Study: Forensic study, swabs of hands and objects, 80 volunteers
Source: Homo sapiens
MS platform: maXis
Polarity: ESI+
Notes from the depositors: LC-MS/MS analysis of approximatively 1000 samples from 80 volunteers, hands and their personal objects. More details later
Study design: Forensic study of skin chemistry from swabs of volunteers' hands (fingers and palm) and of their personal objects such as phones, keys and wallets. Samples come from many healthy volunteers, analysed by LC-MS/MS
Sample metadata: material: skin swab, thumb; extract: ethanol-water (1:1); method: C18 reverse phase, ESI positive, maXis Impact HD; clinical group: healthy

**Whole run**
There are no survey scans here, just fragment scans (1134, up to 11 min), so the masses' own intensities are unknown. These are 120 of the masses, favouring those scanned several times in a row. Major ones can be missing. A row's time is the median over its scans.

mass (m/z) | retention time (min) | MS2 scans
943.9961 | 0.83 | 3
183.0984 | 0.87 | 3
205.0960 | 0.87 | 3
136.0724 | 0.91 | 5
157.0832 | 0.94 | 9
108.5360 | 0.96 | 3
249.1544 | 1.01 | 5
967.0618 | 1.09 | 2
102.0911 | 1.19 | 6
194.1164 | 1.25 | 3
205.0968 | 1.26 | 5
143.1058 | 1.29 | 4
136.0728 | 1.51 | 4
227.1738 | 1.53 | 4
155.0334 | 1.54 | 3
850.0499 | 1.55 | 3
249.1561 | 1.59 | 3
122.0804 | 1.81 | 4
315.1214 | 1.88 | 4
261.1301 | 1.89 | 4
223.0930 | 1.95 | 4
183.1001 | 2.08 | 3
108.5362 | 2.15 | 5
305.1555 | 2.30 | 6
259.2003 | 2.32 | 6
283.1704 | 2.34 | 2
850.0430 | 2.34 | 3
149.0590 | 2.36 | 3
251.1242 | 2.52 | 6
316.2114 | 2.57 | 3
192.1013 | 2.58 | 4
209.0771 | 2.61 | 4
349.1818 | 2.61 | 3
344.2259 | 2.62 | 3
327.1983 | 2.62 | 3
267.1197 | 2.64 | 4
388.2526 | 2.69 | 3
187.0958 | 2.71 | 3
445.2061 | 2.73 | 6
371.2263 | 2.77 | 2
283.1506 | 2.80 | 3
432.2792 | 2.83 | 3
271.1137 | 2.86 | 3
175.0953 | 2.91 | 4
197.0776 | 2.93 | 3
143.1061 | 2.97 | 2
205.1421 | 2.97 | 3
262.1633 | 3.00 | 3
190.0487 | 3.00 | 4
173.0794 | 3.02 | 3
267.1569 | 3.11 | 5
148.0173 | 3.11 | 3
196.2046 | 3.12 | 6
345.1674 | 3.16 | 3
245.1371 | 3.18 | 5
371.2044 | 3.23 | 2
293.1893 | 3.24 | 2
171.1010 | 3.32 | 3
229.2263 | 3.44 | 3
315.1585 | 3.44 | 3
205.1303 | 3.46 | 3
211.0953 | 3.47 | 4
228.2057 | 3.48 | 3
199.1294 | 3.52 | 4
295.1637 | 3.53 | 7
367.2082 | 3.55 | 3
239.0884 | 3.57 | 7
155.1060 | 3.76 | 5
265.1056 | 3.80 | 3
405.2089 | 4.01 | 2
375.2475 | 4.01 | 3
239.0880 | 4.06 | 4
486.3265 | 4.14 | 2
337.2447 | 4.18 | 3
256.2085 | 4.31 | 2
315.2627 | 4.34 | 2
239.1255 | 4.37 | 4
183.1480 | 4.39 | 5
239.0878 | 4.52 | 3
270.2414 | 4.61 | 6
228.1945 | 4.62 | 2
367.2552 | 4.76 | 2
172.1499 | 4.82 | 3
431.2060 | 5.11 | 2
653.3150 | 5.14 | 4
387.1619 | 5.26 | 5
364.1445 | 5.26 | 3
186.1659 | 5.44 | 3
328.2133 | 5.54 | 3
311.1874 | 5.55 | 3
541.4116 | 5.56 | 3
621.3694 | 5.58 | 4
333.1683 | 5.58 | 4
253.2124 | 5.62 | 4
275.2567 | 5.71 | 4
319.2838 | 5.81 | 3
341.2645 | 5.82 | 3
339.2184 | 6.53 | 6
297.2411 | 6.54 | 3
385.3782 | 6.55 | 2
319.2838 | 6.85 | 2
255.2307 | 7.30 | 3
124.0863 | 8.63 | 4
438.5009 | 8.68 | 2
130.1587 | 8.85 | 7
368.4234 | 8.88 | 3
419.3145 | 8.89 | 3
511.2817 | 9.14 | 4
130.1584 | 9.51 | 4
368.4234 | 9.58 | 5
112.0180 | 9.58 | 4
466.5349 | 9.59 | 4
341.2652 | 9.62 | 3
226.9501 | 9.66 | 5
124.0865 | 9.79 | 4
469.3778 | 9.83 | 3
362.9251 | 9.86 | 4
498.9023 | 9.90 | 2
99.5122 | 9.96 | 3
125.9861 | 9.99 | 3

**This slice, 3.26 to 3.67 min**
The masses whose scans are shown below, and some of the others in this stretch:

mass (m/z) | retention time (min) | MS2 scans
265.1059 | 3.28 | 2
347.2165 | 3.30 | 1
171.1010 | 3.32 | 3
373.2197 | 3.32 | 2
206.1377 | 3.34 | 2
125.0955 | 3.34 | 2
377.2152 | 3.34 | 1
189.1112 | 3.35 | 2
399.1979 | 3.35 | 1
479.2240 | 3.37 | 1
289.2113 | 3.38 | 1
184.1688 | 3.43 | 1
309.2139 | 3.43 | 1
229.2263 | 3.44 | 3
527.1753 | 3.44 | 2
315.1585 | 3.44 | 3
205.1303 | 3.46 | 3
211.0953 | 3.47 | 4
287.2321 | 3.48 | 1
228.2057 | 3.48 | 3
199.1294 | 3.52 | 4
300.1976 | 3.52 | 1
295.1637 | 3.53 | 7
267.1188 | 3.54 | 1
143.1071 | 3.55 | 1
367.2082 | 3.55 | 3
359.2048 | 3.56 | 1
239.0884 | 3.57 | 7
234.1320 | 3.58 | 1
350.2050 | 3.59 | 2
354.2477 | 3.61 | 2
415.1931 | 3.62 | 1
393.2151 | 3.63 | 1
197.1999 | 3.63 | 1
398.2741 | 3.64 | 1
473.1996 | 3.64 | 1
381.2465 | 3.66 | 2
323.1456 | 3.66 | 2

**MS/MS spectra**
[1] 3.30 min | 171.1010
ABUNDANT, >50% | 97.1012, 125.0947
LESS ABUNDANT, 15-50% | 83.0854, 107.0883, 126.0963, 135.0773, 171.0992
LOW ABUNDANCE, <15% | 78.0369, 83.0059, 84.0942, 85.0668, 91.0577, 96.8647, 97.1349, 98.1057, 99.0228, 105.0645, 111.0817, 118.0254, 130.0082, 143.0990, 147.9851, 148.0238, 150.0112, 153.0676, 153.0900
Composition C9H15O3+; not identified further. A better scan would help confirm this. Estimated probability 0.98.
Annotated peaks: m/z 171.0992 C9H15O3+ (precursor) | m/z 153.0900 C9H13O2+ (H2O lost) | m/z 125.0947 C8H13O+ (CH2O2 lost) | m/z 97.1012 C7H13+ (C2H2O3 lost) | m/z 83.0854 C6H11+ (C3H4O3 lost)

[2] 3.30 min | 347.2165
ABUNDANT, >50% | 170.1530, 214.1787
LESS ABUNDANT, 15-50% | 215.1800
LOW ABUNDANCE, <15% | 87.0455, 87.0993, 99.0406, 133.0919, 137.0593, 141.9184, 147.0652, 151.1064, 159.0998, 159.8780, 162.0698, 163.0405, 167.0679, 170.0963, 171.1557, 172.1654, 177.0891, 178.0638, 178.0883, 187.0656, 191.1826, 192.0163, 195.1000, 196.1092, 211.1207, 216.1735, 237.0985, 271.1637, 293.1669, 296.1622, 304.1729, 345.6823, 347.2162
Tentative composition C16H31N2O6+. Estimated probability 0.57.
Annotated peaks: m/z 347.2162 C16H31N2O6+ (precursor) | m/z 304.1729 C14H26NO6+ (C2H5N lost) | m/z 271.1637 C13H23N2O4+ (C3H8O2 lost) | m/z 216.1735 C15H22N+ | m/z 214.1787 C12H24NO2+ (C4H7NO4 lost) | m/z 178.0638 C13H8N+ | m/z 170.1530 C10H20NO+ (C6H11NO5 lost) | m/z 170.0963 C12H12N+ | m/z 151.1064 C5H15N2O3+ (C11H16O3 lost) | m/z 147.0652 C6H11O4+ | m/z 137.0593 C8H9O2+
Ranked candidates for C16H30N2O6 [M+H]+: CCCCCCCC(=O)NCCN(CCOCC(=O)O)CC(=O)O 38% | something else 62%

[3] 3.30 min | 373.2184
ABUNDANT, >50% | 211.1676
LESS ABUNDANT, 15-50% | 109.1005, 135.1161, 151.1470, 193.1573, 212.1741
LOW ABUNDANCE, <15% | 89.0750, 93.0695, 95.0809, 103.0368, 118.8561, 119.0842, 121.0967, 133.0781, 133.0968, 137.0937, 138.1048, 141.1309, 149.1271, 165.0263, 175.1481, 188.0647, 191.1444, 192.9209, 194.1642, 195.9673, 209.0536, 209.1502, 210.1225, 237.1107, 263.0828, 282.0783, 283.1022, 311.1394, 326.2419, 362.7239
Tentative composition C19H33O7+. Estimated probability 0.54.
Annotated peaks: m/z 211.1676 C13H23O2+ (C6H10O5 lost) | m/z 193.1573 C13H21O+ (C6H12O6 lost) | m/z 175.1481 C13H19+ (C6H14O7 lost) | m/z 151.1470 C11H19+ | m/z 135.1161 C10H15+ | m/z 119.0842 C9H11+ | m/z 109.1005 C8H13+ | m/z 93.0695 C7H9+

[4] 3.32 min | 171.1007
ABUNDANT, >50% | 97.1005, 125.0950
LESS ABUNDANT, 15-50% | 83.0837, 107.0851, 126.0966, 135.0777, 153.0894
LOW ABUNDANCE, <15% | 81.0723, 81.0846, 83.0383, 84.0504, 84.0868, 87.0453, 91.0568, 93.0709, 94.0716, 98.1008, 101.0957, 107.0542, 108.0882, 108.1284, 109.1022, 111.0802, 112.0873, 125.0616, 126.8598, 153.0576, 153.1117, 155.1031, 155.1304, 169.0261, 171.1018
Composition C9H15O3+; not identified further. A better scan would help confirm this. Estimated probability 0.96.
Annotated peaks: m/z 171.1018 C9H15O3+ (precursor) | m/z 153.0894 C9H13O2+ (H2O lost) | m/z 125.0950 C8H13O+ (CH2O2 lost) | m/z 111.0802 C7H11O+ (C2H4O2 lost) | m/z 107.0851 C8H11+ (CH2O2 + H2O lost) | m/z 101.0957 C6H13O+ (C3H2O2 lost) | m/z 97.1005 C7H13+ (C2H2O3 lost)
Ranked candidates for C9H14O3 [M+H]+: 3-butyl-3-methyloxolane-2,5-dione, CCCCC1(C)CC(=O)OC1=O 5% | 3,3,4,4-tetramethyloxane-2,6-dione, CC1(C)CC(=O)OC(=O)C1(C)C 4% | 3-methyl-3-propyloxane-2,6-dione, CCCC1(C)CCC(=O)OC1=O 3% | something else 88%

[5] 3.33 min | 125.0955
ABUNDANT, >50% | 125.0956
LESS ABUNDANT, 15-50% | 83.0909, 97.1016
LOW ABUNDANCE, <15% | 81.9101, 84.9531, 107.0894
Ion C8H13O+, likely [M+H]+ of C8H12O; structure open.

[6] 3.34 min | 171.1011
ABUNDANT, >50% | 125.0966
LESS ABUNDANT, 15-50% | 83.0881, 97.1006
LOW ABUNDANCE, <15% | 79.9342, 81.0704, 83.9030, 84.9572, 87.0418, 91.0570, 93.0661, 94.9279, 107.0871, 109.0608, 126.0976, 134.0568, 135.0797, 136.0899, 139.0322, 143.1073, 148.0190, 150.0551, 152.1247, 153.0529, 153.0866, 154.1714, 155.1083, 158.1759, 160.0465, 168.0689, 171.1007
Ion C9H15O3+, likely [M+H]+ of C9H14O3; structure open.

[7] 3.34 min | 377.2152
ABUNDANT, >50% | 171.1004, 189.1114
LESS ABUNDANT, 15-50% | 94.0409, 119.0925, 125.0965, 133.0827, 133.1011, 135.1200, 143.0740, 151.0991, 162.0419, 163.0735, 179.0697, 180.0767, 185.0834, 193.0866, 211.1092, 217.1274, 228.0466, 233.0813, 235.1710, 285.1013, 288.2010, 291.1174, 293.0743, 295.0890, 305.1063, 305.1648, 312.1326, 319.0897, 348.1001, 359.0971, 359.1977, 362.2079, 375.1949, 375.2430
Tentative composition C18H33O8+. A better scan would help confirm this. Some main peaks are unassigned, so the spectrum may be mixed.

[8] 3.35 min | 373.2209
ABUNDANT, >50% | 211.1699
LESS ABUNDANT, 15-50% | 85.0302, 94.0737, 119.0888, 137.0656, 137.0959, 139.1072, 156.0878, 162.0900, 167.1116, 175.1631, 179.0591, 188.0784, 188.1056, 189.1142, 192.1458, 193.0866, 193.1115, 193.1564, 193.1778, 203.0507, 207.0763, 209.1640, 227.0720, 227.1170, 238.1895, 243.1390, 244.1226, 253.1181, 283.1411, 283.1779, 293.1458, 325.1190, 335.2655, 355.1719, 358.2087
Tentative composition C19H33O7+. A better scan would help confirm this. Some main peaks are unassigned, so the spectrum may be mixed.

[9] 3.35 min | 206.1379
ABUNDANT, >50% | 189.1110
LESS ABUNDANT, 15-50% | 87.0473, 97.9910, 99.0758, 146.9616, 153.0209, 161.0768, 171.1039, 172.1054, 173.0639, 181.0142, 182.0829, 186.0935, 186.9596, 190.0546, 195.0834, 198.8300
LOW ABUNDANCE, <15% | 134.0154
Composition C9H20NO4+; not identified further. Some main peaks are unassigned, so the spectrum may be mixed.

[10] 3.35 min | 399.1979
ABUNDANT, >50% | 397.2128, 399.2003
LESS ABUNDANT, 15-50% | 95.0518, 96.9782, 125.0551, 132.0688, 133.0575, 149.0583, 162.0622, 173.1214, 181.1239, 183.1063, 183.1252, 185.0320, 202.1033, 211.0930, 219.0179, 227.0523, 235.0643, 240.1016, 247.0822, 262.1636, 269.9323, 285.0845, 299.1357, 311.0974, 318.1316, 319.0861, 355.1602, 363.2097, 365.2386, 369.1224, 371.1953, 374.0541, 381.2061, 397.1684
Composition C18H32NaO8+; not identified further. This ion alone may not settle the call. Some main peaks are unassigned, so the spectrum may be mixed.

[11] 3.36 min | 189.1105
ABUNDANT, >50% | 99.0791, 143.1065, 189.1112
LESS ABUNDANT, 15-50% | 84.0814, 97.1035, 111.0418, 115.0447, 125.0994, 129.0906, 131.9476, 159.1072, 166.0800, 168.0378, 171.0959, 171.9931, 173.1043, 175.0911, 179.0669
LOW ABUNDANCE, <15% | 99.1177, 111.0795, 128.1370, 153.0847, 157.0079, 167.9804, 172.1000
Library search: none. Formula: undetermined. Mass differences fit C2H4O2 to 129.0906. By mass alone: 84.0814 C5H10N+. Commonly read as 84.0814 (lysine or pipecolate immonium), though other structures fit.

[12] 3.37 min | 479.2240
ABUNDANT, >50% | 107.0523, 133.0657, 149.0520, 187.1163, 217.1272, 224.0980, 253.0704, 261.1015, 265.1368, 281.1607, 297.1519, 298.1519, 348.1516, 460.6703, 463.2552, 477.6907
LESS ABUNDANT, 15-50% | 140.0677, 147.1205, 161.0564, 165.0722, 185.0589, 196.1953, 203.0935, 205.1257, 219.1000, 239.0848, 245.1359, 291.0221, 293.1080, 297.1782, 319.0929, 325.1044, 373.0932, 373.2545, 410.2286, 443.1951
Tentative composition C25H35O9+. The call may need more than this one scan. Some main peaks are unassigned, so the spectrum may be mixed.

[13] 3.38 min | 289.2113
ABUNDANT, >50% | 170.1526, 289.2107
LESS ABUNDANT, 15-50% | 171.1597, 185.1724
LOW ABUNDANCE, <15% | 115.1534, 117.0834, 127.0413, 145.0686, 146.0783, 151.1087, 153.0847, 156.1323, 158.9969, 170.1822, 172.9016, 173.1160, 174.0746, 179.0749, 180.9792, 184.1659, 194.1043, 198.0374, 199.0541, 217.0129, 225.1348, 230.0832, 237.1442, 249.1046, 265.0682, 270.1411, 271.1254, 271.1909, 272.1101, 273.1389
Ion C14H29N2O4+, likely [M+H]+ of C14H28N2O4; structure open.

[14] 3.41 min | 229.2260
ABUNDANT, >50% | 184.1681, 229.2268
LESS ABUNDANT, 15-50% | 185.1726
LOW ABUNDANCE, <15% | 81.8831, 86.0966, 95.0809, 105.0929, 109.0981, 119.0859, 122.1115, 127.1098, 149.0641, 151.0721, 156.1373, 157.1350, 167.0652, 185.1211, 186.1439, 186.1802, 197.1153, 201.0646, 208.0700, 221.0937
[M+H]+ of C13H28N2O; best candidate, uncertain: N-[3-(dimethylamino)propyl]octanamide, CCCCCCCC(=O)NCCCN(C)C. A better scan would help confirm this. Estimated probability 0.68.
Annotated peaks: m/z 229.2268 C13H29N2O+ (precursor) | m/z 184.1681 C11H22NO+ (C2H7N lost) | m/z 156.1373 C9H18NO+ (C4H11N lost) | m/z 119.0859 C9H11+ | m/z 86.0966 C5H12N+ (C8H17NO lost)
Ranked candidates for C13H28N2O [M+H]+: N-[3-(dimethylamino)propyl]octanamide, CCCCCCCC(=O)NCCCN(C)C 68% | something else 32%

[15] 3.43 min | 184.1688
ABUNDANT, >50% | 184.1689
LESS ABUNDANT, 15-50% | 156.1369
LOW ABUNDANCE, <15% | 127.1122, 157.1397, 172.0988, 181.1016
Tentative composition C11H22NO+. The call may need more than this one scan. Estimated probability 0.81.
Annotated peaks: m/z 184.1689 C11H22NO+ (precursor) | m/z 156.1369 C9H18NO+ (C2H4 lost) | m/z 127.1122 C8H15O+ (C3H7N lost)

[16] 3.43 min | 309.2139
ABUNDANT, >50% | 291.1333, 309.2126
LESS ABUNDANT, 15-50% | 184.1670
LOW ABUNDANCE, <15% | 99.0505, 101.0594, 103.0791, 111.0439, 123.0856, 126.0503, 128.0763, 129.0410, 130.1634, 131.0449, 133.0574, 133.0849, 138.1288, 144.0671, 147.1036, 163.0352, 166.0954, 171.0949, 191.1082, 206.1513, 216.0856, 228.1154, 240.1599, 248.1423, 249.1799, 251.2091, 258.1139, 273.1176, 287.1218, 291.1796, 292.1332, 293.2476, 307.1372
Tentative composition C15H30N2NaO3+.

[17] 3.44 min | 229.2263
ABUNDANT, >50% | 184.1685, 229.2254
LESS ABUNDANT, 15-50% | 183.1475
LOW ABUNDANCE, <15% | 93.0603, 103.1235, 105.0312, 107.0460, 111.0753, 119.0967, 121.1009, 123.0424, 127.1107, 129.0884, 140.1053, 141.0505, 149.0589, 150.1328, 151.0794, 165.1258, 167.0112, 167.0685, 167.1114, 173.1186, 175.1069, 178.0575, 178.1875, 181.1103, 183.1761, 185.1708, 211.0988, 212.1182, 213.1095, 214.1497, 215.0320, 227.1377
Likely N-[3-(dimethylamino)propyl]octanamide, CCCCCCCC(=O)NCCCN(C)C (C13H28N2O, [M+H]+). Estimated probability 0.73. Class: Fatty Acyls. A better scan would help confirm this.
Annotated peaks: m/z 229.2254 C13H29N2O+ (precursor) | m/z 184.1685 C11H22NO+ (C2H7N lost) | m/z 127.1107 C8H15O+ (C5H14N2 lost) | m/z 121.1009 C9H13+ | m/z 103.1235 C5H15N2+ (C8H14O lost)
Ranked candidates for C13H28N2O [M+H]+: N-[3-(dimethylamino)propyl]octanamide, CCCCCCCC(=O)NCCCN(C)C 73% | something else 27%

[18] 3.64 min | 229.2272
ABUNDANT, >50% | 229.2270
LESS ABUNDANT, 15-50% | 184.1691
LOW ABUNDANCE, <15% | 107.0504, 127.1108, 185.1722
[M+H]+ of C13H28N2O; best candidate, uncertain: N-[3-(dimethylamino)propyl]octanamide, CCCCCCCC(=O)NCCCN(C)C. The call may need more than this one scan. Estimated probability 0.52.
Annotated peaks: m/z 229.2270 C13H29N2O+ (precursor) | m/z 184.1691 C11H22NO+ (C2H7N lost) | m/z 127.1108 C8H15O+ (C5H14N2 lost)
Ranked candidates for C13H28N2O [M+H]+: N-[3-(dimethylamino)propyl]octanamide, CCCCCCCC(=O)NCCCN(C)C 52% | something else 48%

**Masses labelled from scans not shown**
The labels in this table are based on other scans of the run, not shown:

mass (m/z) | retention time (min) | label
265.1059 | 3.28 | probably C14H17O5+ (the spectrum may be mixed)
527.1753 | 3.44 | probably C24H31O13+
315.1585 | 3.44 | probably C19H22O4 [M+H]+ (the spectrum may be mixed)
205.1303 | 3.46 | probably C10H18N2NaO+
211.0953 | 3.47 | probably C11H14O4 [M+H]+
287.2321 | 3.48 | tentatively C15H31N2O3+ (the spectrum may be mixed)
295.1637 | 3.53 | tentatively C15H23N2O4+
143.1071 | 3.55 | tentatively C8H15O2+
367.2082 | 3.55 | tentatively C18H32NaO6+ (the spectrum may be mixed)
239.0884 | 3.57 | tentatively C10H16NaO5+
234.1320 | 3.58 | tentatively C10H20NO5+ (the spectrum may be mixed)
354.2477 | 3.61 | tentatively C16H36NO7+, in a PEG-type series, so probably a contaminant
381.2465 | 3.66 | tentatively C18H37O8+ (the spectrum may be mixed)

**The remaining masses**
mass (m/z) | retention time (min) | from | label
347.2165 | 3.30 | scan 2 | tentatively C16H31N2O6+
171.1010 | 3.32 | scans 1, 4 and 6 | probably C9H14O3 [M+H]+
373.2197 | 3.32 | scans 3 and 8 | tentatively C19H33O7+
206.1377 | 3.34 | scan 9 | probably C9H20NO4+ (the spectrum may be mixed)
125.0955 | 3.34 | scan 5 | probably C8H12O [M+H]+
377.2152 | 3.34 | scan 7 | tentatively C18H33O8+ (the spectrum may be mixed)
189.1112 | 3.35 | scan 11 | not assigned
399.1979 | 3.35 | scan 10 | probably C18H32NaO8+ (the spectrum may be mixed)
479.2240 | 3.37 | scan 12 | tentatively C25H35O9+ (the spectrum may be mixed)
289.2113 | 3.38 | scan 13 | probably C14H28N2O4 [M+H]+
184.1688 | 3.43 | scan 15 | tentatively C11H22NO+
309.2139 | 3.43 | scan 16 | tentatively C15H30N2NaO3+
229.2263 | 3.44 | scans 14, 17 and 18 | likely N-[3-(dimethylamino)propyl]octanamide, C13H28N2O [M+H]+, usually a lab contaminant
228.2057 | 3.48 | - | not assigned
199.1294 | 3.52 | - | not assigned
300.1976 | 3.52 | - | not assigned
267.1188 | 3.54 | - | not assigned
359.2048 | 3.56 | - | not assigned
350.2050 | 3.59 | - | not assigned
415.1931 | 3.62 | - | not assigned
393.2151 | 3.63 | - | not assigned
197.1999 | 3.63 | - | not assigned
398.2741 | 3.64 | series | probably a PEG-type polymer or detergent, one of a series with steps of C2H4O
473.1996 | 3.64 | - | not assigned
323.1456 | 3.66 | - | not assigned